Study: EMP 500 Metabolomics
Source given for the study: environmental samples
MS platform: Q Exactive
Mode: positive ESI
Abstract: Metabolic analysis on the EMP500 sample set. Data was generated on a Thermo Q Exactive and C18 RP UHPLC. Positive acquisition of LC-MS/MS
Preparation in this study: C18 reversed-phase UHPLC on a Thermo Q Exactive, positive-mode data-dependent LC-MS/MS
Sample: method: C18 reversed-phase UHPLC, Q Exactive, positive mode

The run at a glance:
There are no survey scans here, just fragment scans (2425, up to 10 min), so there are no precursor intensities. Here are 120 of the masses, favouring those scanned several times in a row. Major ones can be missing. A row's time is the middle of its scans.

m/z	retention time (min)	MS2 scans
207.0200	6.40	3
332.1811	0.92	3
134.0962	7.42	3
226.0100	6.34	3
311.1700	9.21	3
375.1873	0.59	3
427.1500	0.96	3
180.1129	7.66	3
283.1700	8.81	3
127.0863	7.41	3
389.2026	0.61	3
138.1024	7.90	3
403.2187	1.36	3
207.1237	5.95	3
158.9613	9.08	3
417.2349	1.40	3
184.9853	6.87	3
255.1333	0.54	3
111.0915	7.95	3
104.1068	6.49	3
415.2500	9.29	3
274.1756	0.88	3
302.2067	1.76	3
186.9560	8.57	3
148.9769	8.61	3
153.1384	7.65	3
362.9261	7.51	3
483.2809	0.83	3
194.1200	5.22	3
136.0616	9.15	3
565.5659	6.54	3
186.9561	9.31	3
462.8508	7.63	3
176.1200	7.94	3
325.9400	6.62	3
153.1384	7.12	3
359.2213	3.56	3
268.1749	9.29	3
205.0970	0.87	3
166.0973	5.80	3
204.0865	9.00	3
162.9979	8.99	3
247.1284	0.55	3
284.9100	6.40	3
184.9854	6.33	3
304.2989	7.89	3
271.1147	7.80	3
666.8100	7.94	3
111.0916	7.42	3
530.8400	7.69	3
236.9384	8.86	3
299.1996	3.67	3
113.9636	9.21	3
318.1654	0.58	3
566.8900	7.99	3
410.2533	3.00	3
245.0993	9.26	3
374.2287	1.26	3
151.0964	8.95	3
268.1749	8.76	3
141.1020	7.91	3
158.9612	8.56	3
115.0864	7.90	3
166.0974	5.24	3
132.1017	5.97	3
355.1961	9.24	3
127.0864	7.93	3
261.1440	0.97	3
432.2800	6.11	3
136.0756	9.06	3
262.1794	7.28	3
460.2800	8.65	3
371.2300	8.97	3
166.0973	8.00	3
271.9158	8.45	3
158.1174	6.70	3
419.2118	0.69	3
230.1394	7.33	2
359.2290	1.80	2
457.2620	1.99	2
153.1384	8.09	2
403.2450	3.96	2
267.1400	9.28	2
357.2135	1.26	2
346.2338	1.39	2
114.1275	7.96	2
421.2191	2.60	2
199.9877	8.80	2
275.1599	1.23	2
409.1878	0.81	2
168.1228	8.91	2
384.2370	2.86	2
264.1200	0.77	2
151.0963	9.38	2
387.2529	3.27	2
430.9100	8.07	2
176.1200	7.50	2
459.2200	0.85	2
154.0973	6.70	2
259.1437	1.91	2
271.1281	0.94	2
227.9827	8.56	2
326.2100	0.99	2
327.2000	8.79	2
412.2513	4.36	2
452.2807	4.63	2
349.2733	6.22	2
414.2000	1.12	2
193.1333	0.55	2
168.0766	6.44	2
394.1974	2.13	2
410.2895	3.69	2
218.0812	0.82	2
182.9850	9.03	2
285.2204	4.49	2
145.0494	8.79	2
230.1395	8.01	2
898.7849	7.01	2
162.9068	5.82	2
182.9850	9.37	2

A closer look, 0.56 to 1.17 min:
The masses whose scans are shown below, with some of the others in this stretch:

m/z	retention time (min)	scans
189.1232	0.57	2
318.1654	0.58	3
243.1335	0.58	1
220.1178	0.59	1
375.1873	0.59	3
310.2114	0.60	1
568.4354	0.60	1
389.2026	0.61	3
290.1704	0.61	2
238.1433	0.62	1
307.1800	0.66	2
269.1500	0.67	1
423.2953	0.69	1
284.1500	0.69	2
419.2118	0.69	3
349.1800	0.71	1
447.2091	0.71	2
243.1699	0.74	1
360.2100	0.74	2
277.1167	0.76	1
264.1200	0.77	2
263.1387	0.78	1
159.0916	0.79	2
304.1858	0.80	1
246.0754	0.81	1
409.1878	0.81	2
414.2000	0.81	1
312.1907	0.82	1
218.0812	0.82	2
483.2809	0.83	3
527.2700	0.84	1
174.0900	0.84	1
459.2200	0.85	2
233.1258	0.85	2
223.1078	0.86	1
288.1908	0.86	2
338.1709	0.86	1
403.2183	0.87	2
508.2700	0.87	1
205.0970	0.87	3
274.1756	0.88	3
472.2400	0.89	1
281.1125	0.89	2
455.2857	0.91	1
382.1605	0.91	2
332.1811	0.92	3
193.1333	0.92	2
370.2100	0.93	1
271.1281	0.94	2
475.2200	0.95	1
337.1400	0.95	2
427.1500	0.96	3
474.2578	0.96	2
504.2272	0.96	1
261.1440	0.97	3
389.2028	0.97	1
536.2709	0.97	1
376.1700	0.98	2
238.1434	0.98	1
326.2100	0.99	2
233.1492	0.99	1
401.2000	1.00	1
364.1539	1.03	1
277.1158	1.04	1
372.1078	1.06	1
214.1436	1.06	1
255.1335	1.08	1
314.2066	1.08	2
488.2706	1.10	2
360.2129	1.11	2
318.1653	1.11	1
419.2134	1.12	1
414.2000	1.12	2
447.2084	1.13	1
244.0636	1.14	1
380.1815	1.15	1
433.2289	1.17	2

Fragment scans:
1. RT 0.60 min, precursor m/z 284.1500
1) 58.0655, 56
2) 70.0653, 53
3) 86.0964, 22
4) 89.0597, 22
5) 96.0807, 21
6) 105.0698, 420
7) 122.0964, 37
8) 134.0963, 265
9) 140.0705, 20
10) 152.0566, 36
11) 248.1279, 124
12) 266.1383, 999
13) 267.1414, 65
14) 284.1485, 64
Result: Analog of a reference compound (OCC(O)C(O)C(O)C(CO)NCCc1ccccc1); mass difference -2.0157, -H2. That gives C14H21NO5 ([M+H]+). Most simply two fewer hydrogens (one more ring or double bond), position undetermined. The scaffold is a hypothesis.

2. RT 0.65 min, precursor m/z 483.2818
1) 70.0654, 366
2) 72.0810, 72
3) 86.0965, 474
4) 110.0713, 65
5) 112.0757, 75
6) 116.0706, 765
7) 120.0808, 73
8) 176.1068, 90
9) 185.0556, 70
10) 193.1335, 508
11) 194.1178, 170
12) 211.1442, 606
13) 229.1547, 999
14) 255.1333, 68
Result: Small ions: 120.0808 C8H10N+, 116.0706 C5H10NO2+, 112.0757 C6H10NO+, 86.0965 C5H12N+, 70.0654 C4H8N+.

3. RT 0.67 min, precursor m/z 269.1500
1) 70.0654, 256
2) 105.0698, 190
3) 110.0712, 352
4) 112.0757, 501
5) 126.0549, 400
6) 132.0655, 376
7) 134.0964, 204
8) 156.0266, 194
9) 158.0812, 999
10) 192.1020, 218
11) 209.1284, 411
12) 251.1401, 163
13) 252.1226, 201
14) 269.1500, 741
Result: Mass differences fit NH3 to 252.1226, H2O to 251.1401, C2H4O2 to 209.1284. Best ion formula, uncertain: C13H21N2O4+. Estimated probability 0.73.

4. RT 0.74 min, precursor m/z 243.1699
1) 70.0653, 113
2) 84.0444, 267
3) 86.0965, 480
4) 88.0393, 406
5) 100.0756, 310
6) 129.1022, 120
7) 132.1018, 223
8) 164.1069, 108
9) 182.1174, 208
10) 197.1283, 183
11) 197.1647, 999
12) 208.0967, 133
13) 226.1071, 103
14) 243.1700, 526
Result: Mass differences fit CH2O2 to 197.1647, C2H6O to 197.1283. Likely formula C12H22N2O3 ([M+H]+, ion C12H23N2O3+). Estimated probability 0.82.

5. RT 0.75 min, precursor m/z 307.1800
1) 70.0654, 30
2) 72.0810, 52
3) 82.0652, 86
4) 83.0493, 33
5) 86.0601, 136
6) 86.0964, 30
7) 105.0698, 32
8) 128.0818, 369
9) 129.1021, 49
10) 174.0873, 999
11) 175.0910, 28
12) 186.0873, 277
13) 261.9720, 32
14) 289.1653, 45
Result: Small ions: 174.0873 C6H12N3O3+, 128.0818 C5H10N3O+, 86.0601 C4H8NO+, 82.0652 C5H8N+, 72.0810 C4H10N+.

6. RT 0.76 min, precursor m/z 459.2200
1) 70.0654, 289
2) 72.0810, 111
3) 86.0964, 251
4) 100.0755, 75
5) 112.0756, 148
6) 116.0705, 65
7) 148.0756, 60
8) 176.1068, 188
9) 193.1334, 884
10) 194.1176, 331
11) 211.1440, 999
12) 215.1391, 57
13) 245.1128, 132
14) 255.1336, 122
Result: Small ions: 112.0756 C6H10NO+, 100.0755 C5H10NO+, 86.0964 C5H12N+, 72.0810 C4H10N+, 70.0654 C4H8N+.

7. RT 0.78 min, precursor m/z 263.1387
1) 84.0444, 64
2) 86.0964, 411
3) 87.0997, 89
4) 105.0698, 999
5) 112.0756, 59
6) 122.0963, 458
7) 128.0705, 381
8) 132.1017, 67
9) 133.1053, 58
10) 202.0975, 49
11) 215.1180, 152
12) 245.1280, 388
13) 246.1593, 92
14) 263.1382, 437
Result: Best ion formula, uncertain: C14H19N2O3+. Estimated probability 0.80.

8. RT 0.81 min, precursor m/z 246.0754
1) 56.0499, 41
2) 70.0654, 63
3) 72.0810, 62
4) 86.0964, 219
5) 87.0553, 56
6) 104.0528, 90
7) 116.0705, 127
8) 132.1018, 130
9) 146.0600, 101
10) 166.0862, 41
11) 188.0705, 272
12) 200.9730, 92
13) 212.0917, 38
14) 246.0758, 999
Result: Best ion formula, uncertain: C13H12NO4+.

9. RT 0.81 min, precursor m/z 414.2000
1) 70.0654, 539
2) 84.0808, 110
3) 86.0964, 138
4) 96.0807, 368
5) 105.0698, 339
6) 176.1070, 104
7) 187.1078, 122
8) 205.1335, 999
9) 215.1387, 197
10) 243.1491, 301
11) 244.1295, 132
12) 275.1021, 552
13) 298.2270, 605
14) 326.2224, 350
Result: Small ions: 105.0698 C8H9+, 96.0807 C6H10N+, 86.0964 C5H12N+, 84.0808 C5H10N+, 70.0654 C4H8N+.

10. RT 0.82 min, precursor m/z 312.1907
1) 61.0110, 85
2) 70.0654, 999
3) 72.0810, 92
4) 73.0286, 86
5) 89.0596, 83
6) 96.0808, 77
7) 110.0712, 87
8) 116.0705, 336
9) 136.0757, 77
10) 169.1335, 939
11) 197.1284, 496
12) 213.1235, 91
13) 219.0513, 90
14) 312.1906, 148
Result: Likely formula C15H25N3O4 ([M+H]+, ion C15H26N3O4+). Estimated probability 0.95.

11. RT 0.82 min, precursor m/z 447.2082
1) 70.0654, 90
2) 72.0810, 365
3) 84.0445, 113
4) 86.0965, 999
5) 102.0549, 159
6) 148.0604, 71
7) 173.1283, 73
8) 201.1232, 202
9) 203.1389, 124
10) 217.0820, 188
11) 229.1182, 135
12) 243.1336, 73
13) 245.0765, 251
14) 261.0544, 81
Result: Likely formula C18H30N4O9 ([M+H]+, ion C18H31N4O9+). This scan alone may not settle the call. Estimated probability 0.85.

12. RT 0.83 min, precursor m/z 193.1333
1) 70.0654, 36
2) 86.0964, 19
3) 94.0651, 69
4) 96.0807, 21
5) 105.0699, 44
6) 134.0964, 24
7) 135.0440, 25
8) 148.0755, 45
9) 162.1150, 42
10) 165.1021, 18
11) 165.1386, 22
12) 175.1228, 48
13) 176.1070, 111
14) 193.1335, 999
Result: The ion is C11H17N2O+. Estimated probability 0.98.

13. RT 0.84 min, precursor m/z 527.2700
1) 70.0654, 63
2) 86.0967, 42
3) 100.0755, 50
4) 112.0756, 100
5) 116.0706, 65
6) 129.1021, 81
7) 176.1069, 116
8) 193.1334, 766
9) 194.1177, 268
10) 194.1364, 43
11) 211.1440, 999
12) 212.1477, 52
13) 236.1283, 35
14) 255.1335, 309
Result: Small ions: 129.1021 C6H13N2O+, 116.0706 C5H10NO2+, 112.0756 C6H10NO+, 100.0755 C5H10NO+, 70.0654 C4H8N+. Candidate ion formulas, none certain: C24H39N4O9+ 0.23.

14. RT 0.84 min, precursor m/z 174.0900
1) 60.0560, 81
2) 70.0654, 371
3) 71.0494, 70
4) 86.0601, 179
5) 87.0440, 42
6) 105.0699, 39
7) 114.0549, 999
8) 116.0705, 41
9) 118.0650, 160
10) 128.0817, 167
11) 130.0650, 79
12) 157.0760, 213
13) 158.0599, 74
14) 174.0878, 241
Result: Likely formula C6H11N3O3 ([M+H]+, ion C6H12N3O3+). Estimated probability 0.83.

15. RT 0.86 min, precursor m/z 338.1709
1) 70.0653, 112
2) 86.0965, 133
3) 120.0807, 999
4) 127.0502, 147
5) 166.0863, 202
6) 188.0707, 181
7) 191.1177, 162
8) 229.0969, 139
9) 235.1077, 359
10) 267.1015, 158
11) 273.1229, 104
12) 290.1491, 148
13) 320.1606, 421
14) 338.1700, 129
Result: Likely formula C16H23N3O5 ([M+H]+, ion C16H24N3O5+). Estimated probability 0.71.
Ranked candidates for C16H23N3O5 [M+H]+: Thr-Ala-Phe, CC(NC(=O)C(N)C(C)O)C(=O)NC(Cc1ccccc1)C(=O)O: 0.05; Ala-Phe-Thr, CC(N)C(=O)NC(Cc1ccccc1)C(=O)NC(C(=O)O)C(C)O: 0.04; Phe-Thr-Ala, CC(NC(=O)C(NC(=O)C(N)Cc1ccccc1)C(C)O)C(=O)O: 0.04; Ala-Thr-Phe, CC(N)C(=O)NC(C(=O)NC(Cc1ccccc1)C(=O)O)C(C)O: 0.03; other: 0.84

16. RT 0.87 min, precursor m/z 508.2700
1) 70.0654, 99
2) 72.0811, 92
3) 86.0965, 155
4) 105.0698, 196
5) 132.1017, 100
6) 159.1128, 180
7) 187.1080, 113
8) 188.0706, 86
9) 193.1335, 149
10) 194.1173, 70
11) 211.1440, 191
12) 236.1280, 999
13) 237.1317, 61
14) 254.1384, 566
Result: Small ions: 159.1128 C7H15N2O2+, 132.1017 C6H14NO2+, 105.0698 C8H9+, 86.0965 C5H12N+, 70.0654 C4H8N+.

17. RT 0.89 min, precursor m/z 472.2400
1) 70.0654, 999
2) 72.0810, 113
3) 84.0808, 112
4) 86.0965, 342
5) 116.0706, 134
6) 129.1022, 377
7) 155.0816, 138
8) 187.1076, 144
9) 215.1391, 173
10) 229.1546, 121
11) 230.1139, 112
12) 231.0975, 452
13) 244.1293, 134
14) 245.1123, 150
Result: Likely formula C20H33N5O8 ([M+H]+, ion C20H34N5O8+). Estimated probability 0.94.

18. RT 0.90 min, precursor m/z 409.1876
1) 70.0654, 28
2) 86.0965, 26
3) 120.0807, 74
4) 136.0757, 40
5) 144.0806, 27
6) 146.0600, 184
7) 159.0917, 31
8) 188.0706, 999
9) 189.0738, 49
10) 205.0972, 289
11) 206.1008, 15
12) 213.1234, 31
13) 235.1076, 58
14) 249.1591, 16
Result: The ion is C22H25N4O4+. Estimated probability 0.99. Likely class: Indoles and derivatives.

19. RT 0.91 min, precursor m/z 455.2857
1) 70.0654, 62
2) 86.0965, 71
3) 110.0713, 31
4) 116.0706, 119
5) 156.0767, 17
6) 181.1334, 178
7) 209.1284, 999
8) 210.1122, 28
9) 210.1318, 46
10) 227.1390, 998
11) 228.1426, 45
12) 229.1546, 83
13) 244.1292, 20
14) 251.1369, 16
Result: Small ions: 116.0706 C5H10NO2+, 86.0965 C5H12N+, 70.0654 C4H8N+. Candidate ion formulas, none certain: C22H39N4O6+ 0.39.

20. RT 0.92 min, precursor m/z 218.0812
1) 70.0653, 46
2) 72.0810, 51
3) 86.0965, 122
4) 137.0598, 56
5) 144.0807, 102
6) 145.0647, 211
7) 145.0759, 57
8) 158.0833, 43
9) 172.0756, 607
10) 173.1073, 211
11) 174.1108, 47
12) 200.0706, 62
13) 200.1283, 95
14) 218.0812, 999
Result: The ion is C12H12NO3+. Estimated probability 0.99.

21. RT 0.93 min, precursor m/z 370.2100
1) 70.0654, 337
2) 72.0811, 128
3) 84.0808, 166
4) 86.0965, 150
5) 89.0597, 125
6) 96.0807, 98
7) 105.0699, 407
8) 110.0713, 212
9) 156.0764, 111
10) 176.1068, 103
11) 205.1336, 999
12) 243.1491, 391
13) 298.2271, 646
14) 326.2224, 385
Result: Small ions: 110.0713 C5H8N3+, 105.0699 C8H9+, 86.0965 C5H12N+, 84.0808 C5H10N+, 70.0654 C4H8N+.

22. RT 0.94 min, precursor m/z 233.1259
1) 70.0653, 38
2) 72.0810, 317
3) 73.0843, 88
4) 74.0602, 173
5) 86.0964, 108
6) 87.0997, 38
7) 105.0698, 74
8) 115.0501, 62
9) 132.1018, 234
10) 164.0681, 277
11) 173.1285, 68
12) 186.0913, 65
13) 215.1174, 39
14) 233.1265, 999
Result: Likely formula C11H18N2O2 ([M+Na]+, ion C11H18N2NaO2+). This ion alone may not settle the call. Estimated probability 0.90.

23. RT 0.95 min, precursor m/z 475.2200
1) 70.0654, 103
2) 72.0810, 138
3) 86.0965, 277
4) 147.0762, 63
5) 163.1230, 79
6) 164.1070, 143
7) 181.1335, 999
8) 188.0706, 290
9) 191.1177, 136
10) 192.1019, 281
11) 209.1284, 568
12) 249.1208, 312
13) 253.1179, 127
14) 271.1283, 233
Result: Small ions: 164.1070 C10H14NO+, 163.1230 C10H15N2+, 86.0965 C5H12N+, 72.0810 C4H10N+, 70.0654 C4H8N+. Candidate ion formulas, none certain: C21H36N2O8P+ 0.25; C26H32N2NaO5+ 0.10.

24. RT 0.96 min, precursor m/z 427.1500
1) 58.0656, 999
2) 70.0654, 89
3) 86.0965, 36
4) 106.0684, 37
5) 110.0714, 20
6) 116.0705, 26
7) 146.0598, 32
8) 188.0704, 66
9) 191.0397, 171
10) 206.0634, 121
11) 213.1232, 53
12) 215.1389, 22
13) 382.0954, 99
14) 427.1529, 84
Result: Best ion formula, uncertain: C19H27N2O7S+. Estimated probability 0.53.

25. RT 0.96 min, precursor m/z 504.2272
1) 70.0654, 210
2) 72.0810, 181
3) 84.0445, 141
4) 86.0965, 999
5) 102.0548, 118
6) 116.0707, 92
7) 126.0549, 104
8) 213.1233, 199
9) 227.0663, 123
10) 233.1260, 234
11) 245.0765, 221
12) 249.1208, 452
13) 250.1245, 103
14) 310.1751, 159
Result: Small ions: 102.0548 C4H8NO2+, 86.0965 C5H12N+, 84.0445 C4H6NO+, 72.0810 C4H10N+, 70.0654 C4H8N+.

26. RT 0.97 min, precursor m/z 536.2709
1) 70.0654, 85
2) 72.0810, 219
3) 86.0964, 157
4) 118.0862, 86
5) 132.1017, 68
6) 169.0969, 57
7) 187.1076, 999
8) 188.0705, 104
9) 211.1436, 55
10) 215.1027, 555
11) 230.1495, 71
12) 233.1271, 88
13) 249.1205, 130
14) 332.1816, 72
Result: Small ions: 132.1017 C6H14NO2+, 118.0862 C5H12NO2+, 86.0964 C5H12N+, 72.0810 C4H10N+, 70.0654 C4H8N+. Candidate ion formulas, none certain: C25H38N5O8+ 0.13.

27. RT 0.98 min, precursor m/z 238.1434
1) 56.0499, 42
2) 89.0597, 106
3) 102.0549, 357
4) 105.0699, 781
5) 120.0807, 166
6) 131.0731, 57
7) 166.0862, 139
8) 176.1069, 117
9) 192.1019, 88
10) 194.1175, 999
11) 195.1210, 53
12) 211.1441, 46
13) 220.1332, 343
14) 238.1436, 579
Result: Likely formula C13H19NO3 ([M+H]+, ion C13H20NO3+). Estimated probability 0.91.

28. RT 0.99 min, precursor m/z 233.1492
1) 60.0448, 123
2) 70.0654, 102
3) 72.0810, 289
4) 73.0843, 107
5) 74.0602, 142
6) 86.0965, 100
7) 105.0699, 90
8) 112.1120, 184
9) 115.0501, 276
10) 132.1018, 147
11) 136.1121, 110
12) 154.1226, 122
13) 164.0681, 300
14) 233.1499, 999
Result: Best ion formula, uncertain: C10H21N2O4+. Estimated probability 0.83.

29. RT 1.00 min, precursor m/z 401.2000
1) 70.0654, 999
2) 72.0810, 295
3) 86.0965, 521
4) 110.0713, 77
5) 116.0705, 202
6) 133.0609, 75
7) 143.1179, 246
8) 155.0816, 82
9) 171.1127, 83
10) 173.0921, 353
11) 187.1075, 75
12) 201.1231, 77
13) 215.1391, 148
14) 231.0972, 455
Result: Likely formula C17H28N4O7 ([M+H]+, ion C17H29N4O7+). Estimated probability 0.96.

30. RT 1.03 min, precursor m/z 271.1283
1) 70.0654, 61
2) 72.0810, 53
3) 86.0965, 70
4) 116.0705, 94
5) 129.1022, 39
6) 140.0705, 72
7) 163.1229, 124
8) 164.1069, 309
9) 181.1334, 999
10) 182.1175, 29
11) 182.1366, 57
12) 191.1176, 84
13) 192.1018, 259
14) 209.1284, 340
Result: The ion is C12H19N2O5+. Estimated probability 0.98.

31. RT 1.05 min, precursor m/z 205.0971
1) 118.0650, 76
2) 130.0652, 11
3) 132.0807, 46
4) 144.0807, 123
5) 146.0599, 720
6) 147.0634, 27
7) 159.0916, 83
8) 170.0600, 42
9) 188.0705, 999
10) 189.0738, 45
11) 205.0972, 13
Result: Putatively Tryptophan (C11H12N2O2, [M+H]+): NC(Cc1c[nH]c2ccccc12)C(=O)O The spectrum does not separate it from O=C(O)CNCc1c[nH]c2ccccc12. Belongs to Indoles and derivatives.

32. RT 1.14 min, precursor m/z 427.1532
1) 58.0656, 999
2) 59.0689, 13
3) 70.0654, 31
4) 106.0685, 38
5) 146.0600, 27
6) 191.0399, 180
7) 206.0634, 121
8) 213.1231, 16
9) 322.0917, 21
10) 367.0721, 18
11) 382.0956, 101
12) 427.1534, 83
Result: Mass differences fit C2H7N to 382.0956. Best ion formula, uncertain: C19H27N2O7S+. Estimated probability 0.53.

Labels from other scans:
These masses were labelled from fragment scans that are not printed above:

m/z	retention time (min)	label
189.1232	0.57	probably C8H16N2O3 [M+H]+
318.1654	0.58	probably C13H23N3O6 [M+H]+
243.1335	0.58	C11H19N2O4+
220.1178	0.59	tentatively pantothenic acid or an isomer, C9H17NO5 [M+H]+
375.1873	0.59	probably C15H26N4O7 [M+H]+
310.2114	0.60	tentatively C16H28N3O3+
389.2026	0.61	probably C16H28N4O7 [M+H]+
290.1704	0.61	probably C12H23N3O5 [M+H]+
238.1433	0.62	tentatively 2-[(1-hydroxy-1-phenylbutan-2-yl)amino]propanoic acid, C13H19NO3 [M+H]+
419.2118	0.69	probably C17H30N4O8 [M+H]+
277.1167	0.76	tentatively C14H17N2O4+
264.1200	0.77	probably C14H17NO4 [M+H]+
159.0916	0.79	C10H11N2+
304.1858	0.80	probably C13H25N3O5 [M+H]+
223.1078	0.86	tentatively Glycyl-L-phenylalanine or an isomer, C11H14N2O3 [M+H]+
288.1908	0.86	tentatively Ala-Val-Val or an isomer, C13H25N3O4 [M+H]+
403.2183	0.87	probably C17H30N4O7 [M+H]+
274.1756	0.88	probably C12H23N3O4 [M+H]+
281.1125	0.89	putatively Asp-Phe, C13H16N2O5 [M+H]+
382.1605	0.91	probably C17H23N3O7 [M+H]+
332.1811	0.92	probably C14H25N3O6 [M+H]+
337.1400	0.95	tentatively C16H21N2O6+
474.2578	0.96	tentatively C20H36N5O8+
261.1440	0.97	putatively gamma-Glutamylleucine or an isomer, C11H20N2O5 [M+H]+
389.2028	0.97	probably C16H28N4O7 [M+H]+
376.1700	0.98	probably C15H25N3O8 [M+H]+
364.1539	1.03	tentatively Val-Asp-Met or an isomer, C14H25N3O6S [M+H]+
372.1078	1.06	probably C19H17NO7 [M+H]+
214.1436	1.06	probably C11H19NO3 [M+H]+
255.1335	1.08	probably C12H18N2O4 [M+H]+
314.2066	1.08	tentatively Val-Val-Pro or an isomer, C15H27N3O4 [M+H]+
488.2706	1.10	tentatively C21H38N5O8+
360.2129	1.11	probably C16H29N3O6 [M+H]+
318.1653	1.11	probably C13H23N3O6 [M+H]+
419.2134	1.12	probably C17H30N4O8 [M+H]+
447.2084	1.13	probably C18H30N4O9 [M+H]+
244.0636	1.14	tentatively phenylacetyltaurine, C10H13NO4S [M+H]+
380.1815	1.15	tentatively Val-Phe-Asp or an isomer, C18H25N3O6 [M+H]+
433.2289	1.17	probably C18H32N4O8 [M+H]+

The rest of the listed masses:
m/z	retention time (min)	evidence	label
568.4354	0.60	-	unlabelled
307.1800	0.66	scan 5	unlabelled
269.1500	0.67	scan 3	tentatively C13H21N2O4+
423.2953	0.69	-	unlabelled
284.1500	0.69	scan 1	probably C14H21NO5 [M+H]+
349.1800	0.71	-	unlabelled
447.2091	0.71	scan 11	probably C18H30N4O9 [M+H]+
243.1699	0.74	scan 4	probably C12H22N2O3 [M+H]+
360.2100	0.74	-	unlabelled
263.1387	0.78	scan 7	tentatively C14H19N2O3+
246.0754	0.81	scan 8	tentatively C13H12NO4+
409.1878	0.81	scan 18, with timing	probably [2M+H]+ of the molecule that gives 205.0970 (putatively Tryptophan or an isomer)
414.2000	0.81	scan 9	unlabelled
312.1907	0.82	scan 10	probably C15H25N3O4 [M+H]+
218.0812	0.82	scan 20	C12H12NO3+
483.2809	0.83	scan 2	unlabelled
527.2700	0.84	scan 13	unlabelled
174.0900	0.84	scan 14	probably C6H11N3O3 [M+H]+
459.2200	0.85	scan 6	unlabelled
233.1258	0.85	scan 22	probably C11H18N2O2 [M+Na]+
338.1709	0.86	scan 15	probably C16H23N3O5 [M+H]+
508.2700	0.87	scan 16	unlabelled
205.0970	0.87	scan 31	putatively Tryptophan or an isomer, C11H12N2O2 [M+H]+
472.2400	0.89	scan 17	probably C20H33N5O8 [M+H]+
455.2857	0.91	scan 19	unlabelled
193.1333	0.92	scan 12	C11H17N2O+
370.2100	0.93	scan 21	unlabelled
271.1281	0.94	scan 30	C12H19N2O5+
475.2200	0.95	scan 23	unlabelled
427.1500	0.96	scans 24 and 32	tentatively C19H27N2O7S+
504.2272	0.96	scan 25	unlabelled
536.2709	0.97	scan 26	unlabelled
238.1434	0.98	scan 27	probably C13H19NO3 [M+H]+
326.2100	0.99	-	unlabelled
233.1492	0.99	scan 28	tentatively C10H21N2O4+
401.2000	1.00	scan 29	probably C17H28N4O7 [M+H]+
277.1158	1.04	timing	probably [M+Na]+ of the molecule that gives 255.1335 (C12H18N2O4)
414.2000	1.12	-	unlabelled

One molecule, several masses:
- At 0.87 min, 2 masses probably come from one molecule, putatively Tryptophan or an isomer (C11H12N2O2): 205.0970 [M+H]+ and 409.1878 [2M+H]+.
- At 1.08 min, 2 masses probably come from one molecule, C12H18N2O4: 255.1335 [M+H]+ and 277.1158 [M+Na]+.